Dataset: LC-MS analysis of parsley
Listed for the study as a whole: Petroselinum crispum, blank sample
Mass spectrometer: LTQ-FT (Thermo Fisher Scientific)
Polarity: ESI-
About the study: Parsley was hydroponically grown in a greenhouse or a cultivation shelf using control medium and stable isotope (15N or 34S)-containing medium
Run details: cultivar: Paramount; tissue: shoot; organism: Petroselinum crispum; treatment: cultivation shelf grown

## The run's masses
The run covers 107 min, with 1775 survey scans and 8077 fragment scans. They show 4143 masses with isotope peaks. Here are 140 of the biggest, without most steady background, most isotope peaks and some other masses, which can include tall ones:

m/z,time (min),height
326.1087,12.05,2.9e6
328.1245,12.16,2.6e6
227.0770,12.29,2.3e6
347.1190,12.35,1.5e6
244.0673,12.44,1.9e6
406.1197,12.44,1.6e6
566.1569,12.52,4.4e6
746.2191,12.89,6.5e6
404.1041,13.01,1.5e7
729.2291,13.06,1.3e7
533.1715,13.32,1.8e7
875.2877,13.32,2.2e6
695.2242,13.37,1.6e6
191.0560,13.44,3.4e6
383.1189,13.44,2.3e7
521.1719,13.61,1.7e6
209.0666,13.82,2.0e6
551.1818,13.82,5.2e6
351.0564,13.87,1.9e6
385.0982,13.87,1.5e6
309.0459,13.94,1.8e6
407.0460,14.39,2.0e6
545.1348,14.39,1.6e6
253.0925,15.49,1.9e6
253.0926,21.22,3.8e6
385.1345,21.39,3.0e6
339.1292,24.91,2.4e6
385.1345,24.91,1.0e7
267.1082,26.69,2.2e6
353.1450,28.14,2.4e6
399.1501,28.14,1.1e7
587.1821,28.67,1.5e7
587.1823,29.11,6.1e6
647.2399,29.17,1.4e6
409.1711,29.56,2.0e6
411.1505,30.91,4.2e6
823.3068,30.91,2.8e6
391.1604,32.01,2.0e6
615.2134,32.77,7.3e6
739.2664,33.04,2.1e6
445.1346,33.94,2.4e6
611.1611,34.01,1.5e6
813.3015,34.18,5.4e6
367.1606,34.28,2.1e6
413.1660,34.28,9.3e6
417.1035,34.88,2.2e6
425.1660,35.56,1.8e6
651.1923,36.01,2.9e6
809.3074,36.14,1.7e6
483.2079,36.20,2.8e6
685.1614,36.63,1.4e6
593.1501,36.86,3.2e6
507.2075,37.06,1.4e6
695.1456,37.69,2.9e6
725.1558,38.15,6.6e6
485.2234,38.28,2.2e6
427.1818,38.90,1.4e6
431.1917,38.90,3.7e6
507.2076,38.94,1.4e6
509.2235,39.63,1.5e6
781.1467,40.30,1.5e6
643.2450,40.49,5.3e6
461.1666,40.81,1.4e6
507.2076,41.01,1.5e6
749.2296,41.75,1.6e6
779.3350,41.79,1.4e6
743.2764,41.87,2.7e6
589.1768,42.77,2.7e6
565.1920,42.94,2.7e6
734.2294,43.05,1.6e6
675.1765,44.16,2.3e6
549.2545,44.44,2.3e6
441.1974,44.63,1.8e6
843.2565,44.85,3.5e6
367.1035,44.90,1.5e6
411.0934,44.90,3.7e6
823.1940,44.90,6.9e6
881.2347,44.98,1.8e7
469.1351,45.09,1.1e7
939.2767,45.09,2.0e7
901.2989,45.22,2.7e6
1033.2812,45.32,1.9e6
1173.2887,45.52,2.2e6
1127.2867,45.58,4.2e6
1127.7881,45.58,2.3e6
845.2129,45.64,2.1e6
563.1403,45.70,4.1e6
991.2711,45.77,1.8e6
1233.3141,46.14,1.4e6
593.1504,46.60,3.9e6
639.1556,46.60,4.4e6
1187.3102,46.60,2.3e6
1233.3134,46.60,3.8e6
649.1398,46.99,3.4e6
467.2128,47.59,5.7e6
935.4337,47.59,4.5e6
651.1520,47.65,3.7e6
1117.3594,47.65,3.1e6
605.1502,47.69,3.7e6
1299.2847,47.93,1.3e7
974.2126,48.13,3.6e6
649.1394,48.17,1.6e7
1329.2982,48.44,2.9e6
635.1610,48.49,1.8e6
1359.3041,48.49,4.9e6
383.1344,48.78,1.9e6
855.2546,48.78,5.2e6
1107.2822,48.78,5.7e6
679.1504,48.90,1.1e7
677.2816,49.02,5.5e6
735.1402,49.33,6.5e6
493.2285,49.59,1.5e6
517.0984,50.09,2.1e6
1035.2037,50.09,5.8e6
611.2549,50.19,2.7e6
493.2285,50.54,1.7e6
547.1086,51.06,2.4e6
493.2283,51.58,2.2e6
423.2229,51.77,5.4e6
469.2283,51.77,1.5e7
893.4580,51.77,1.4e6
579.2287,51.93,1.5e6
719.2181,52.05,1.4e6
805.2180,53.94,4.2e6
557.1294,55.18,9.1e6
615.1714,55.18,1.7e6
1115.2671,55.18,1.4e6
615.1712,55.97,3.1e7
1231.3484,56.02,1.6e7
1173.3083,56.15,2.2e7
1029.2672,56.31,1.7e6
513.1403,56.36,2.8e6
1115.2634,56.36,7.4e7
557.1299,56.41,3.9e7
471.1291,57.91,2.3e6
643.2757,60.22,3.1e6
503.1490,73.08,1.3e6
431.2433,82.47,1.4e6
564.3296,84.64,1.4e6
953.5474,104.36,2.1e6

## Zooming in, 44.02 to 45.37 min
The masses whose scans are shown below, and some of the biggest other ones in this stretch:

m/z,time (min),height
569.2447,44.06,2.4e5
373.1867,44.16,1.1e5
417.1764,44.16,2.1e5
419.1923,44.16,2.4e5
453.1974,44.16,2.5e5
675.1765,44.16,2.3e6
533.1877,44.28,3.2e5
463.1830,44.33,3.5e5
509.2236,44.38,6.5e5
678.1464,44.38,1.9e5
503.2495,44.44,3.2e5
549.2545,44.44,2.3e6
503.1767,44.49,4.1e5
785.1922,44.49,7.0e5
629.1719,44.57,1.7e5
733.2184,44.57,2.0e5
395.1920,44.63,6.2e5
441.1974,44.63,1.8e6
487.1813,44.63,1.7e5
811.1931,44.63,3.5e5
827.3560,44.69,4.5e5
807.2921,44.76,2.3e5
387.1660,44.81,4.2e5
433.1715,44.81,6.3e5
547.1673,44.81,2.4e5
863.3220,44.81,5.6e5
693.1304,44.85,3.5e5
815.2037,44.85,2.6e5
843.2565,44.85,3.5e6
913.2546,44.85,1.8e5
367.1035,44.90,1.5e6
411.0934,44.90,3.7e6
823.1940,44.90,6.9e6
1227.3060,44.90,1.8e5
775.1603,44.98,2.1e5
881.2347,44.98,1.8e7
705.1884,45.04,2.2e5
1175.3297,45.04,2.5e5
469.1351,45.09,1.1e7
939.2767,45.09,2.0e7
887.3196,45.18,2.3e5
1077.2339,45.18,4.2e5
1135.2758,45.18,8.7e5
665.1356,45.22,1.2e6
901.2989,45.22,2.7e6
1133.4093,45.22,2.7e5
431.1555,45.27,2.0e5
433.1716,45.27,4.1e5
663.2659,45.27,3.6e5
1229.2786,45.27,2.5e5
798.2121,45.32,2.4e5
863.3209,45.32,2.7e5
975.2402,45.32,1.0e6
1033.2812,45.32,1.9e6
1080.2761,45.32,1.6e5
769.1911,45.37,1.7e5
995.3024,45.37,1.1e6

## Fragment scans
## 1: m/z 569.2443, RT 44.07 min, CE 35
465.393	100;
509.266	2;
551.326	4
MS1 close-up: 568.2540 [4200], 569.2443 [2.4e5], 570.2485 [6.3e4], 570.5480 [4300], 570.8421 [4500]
Tentative composition C24H41O15-. This ion alone may not settle the call. Some main peaks are unassigned, so the spectrum may be mixed.

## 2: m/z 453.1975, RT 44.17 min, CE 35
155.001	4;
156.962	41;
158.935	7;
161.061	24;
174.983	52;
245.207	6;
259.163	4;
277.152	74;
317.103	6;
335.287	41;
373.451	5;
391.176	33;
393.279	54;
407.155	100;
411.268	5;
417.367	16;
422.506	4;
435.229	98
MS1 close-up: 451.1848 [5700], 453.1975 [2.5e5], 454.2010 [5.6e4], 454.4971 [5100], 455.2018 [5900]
Tentative composition C19H33O12-. A better scan would help confirm this. Some main peaks are unassigned, so the spectrum may be mixed.

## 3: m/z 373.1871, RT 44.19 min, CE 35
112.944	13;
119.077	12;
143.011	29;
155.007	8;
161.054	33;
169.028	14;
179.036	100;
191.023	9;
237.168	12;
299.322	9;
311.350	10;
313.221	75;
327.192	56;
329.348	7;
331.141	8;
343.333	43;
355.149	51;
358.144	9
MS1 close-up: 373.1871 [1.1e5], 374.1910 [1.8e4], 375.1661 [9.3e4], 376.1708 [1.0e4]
Tentative composition C18H29O8-. Some main peaks are unassigned, so the spectrum may be mixed.

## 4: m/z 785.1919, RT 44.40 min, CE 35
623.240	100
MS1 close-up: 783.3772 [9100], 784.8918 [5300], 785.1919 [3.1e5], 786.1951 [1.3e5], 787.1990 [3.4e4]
Composition C37H37O19-; not identified further. A better scan would help confirm this. Some main peaks are unassigned, so the spectrum may be mixed.

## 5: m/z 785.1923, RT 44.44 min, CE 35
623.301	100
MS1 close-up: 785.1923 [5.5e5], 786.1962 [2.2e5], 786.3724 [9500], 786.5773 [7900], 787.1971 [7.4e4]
Composition C37H37O19-; not identified further. A better scan would help confirm this. Some main peaks are unassigned, so the spectrum may be mixed.

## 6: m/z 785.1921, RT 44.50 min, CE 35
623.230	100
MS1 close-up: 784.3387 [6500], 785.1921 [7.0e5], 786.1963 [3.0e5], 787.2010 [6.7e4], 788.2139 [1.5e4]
Composition C37H37O19-; not identified further. A better scan would help confirm this. Some main peaks are unassigned, so the spectrum may be mixed.

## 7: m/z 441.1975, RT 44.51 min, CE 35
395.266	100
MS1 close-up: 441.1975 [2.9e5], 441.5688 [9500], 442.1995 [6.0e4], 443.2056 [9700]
Tentative composition C18H33O12-. This ion alone may not settle the call. Some main peaks are unassigned, so the spectrum may be mixed.

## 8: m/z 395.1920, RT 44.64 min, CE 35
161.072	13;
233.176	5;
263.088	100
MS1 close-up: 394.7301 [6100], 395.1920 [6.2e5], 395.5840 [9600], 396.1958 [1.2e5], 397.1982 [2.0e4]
Tentative composition C17H31O10-. A better scan would help confirm this. Some main peaks are unassigned, so the spectrum may be mixed.

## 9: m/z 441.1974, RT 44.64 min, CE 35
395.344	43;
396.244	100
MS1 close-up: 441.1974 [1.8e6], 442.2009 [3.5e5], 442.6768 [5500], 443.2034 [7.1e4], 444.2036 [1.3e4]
Tentative composition C18H33O12-. This ion alone may not settle the call. Some main peaks are unassigned, so the spectrum may be mixed.

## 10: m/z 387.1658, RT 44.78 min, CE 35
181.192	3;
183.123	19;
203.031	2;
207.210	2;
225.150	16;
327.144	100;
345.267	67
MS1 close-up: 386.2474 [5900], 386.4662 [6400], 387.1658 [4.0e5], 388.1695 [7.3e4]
Tentative composition C18H27O9-. (p = 0.65).
Assigned peaks:
- 225.150 C13H21O3- (C5H6O6 lost)
- 327.144 C16H23O7- (C2H4O2 lost)

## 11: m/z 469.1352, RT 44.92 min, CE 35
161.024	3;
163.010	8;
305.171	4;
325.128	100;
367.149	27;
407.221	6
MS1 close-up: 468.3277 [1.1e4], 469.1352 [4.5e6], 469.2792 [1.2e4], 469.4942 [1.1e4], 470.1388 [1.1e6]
Composition C21H25O12-; not identified further. A better scan would help confirm this.

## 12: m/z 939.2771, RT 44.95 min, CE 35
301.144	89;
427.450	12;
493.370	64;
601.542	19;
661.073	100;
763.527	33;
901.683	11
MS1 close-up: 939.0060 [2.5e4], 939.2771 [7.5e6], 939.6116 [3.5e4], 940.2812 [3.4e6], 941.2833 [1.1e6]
Tentative composition C42H51O24-. A better scan would help confirm this. (p = 0.72).
Assigned peaks:
- 301.144 C18H21O4-
- 661.073 C21H25O24-

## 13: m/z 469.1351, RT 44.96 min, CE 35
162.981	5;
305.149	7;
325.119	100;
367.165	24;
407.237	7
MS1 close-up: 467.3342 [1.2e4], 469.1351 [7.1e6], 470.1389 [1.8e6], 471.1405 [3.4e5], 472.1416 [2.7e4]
Composition C21H25O12-; not identified further. A better scan would help confirm this. Some main peaks are unassigned, so the spectrum may be mixed.

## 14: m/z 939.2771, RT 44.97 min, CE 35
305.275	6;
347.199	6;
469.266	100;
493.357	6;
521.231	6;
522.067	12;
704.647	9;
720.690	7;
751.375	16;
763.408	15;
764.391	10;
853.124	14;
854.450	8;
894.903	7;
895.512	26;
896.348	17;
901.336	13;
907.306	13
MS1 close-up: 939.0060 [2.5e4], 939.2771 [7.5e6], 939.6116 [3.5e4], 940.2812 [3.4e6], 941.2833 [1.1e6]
Tentative composition C42H51O24-. A better scan would help confirm this. Some main peaks are unassigned, so the spectrum may be mixed.

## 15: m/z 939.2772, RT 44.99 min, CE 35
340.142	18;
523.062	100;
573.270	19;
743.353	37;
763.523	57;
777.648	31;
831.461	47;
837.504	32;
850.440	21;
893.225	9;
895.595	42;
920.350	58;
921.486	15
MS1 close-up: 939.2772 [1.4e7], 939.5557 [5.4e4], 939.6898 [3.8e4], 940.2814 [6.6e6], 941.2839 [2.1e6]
Tentative composition C42H51O24-. A better scan would help confirm this. Some main peaks are unassigned, so the spectrum may be mixed.

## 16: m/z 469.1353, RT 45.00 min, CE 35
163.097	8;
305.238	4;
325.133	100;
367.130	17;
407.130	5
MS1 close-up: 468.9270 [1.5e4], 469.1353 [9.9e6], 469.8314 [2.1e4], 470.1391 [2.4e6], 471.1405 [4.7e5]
Composition C21H25O12-; not identified further. A better scan would help confirm this. Some main peaks are unassigned, so the spectrum may be mixed.

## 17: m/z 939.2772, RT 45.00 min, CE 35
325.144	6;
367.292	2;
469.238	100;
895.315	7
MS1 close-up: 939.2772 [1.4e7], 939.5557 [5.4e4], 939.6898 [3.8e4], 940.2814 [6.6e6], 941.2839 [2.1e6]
Tentative composition C42H51O24-. A better scan would help confirm this. (p = 0.79).
Assigned peaks:
- 325.144 C20H21O4-
- 469.238 C31H33O4-

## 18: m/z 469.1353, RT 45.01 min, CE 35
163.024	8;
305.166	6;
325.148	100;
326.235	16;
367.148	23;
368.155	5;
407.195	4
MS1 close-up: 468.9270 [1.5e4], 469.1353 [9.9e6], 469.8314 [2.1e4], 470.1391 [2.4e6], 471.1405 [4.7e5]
Composition C21H25O12-; not identified further. A better scan would help confirm this. Some main peaks are unassigned, so the spectrum may be mixed.

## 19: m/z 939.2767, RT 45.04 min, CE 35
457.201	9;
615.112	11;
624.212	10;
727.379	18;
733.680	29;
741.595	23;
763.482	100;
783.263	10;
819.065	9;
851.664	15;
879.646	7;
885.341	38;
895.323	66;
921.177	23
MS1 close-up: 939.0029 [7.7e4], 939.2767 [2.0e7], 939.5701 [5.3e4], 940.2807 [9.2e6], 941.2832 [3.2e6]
Tentative composition C42H51O24-. A better scan would help confirm this. Some main peaks are unassigned, so the spectrum may be mixed.

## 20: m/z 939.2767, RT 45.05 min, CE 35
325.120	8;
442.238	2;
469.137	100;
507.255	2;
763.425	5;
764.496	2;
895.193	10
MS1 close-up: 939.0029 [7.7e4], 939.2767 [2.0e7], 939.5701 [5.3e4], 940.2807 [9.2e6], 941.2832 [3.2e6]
Tentative composition C42H51O24-. A better scan would help confirm this. (p = 0.79).
Assigned peaks:
- 469.137 C21H25O12-

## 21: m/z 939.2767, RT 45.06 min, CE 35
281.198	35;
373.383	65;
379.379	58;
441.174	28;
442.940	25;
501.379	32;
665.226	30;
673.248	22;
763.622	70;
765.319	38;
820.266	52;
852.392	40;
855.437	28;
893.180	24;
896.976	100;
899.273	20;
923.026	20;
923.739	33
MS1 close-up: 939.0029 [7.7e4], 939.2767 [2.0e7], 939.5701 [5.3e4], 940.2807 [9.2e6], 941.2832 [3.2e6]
Tentative composition C42H51O24-. A better scan would help confirm this. Some main peaks are unassigned, so the spectrum may be mixed.

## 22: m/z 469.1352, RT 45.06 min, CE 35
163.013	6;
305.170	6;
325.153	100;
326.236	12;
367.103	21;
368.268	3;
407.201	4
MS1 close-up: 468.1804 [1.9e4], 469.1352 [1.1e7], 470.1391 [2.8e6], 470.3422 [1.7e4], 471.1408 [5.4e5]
Appears at about the same time as scan 20, which has this ion among its fragments, so it may be a piece formed before the scan. Going by this scan only: Composition C21H25O12-; not identified further. A better scan would help confirm this. Some main peaks are unassigned, so the spectrum may be mixed.

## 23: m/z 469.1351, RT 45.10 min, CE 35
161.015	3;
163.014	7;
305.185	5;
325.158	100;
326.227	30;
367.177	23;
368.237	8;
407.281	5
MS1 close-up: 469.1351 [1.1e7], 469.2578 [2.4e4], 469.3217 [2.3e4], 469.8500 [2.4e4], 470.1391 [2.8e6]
Comes out with scan 20, which has this ion among its fragments, so it may be a piece broken off in the ion source. From this scan alone: Composition C21H25O12-; not identified further. A better scan would help confirm this. Some main peaks are unassigned, so the spectrum may be mixed.

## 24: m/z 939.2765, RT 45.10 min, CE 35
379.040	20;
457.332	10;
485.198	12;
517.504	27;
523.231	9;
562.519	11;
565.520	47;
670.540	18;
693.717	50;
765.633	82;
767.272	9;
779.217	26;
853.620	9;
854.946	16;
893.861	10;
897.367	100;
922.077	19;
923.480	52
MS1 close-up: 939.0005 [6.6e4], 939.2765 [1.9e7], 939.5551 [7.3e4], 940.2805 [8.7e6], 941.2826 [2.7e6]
Tentative composition C42H51O24-. A better scan would help confirm this. Some main peaks are unassigned, so the spectrum may be mixed.

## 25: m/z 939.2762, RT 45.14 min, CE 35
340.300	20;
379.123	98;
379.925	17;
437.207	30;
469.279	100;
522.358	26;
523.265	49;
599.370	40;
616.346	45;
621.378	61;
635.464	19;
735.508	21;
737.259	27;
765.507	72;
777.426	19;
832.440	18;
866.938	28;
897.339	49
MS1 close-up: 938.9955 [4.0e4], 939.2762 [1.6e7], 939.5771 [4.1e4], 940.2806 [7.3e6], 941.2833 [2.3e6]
Tentative composition C42H51O24-. A better scan would help confirm this.

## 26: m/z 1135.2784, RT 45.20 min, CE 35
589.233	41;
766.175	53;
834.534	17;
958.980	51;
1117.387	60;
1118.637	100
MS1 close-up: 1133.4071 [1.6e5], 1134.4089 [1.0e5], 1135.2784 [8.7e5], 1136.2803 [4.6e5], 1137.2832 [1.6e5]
Tentative composition C50H55O30-. A better scan would help confirm this. Some main peaks are unassigned, so the spectrum may be mixed.

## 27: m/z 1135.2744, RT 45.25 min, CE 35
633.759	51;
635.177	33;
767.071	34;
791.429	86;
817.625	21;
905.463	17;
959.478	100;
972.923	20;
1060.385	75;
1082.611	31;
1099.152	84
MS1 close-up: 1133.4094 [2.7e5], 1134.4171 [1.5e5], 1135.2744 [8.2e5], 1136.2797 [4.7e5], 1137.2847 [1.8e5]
Tentative composition C50H55O30-. A better scan would help confirm this. Some main peaks are unassigned, so the spectrum may be mixed.

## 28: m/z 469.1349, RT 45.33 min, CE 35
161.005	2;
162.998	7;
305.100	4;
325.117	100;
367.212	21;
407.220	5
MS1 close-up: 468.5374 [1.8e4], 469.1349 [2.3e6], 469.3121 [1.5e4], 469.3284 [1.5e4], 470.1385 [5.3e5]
This mass peaks at the same time as that of scan 20, whose fragments include this mass, so it may be a piece broken off in the ion source. Going by this scan only: Composition C21H25O12-; not identified further. A better scan would help confirm this. Some main peaks are unassigned, so the spectrum may be mixed.

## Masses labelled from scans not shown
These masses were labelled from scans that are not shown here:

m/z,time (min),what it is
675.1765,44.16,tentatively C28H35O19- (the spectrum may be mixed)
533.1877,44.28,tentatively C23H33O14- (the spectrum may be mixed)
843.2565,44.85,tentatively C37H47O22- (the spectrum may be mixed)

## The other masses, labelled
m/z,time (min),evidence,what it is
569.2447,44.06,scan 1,tentatively C24H41O15- (the spectrum may be mixed)
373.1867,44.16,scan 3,tentatively C18H29O8- (the spectrum may be mixed)
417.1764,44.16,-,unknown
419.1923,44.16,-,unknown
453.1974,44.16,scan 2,tentatively C19H33O12- (the spectrum may be mixed)
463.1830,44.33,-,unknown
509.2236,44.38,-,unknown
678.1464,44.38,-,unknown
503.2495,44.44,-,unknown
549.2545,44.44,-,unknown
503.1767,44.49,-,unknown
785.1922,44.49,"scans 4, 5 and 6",probably C37H37O19- (the spectrum may be mixed)
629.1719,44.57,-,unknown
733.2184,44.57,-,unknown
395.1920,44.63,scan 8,tentatively C17H31O10- (the spectrum may be mixed)
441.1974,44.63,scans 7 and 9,tentatively C18H33O12- (the spectrum may be mixed)
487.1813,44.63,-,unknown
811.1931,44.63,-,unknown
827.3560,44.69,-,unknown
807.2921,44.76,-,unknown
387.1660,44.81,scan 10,tentatively C18H27O9-
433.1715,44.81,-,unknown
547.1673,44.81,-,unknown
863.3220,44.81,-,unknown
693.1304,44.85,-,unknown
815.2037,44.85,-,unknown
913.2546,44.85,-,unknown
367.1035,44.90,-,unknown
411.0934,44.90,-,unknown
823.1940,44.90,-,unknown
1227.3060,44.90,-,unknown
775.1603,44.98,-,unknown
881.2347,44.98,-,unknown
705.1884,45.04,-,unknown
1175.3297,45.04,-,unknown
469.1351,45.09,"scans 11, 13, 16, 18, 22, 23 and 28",probably C21H25O12-
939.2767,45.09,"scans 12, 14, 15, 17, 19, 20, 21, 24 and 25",tentatively C42H51O24-
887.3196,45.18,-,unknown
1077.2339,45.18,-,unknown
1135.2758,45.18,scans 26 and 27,tentatively C50H55O30- (the spectrum may be mixed)
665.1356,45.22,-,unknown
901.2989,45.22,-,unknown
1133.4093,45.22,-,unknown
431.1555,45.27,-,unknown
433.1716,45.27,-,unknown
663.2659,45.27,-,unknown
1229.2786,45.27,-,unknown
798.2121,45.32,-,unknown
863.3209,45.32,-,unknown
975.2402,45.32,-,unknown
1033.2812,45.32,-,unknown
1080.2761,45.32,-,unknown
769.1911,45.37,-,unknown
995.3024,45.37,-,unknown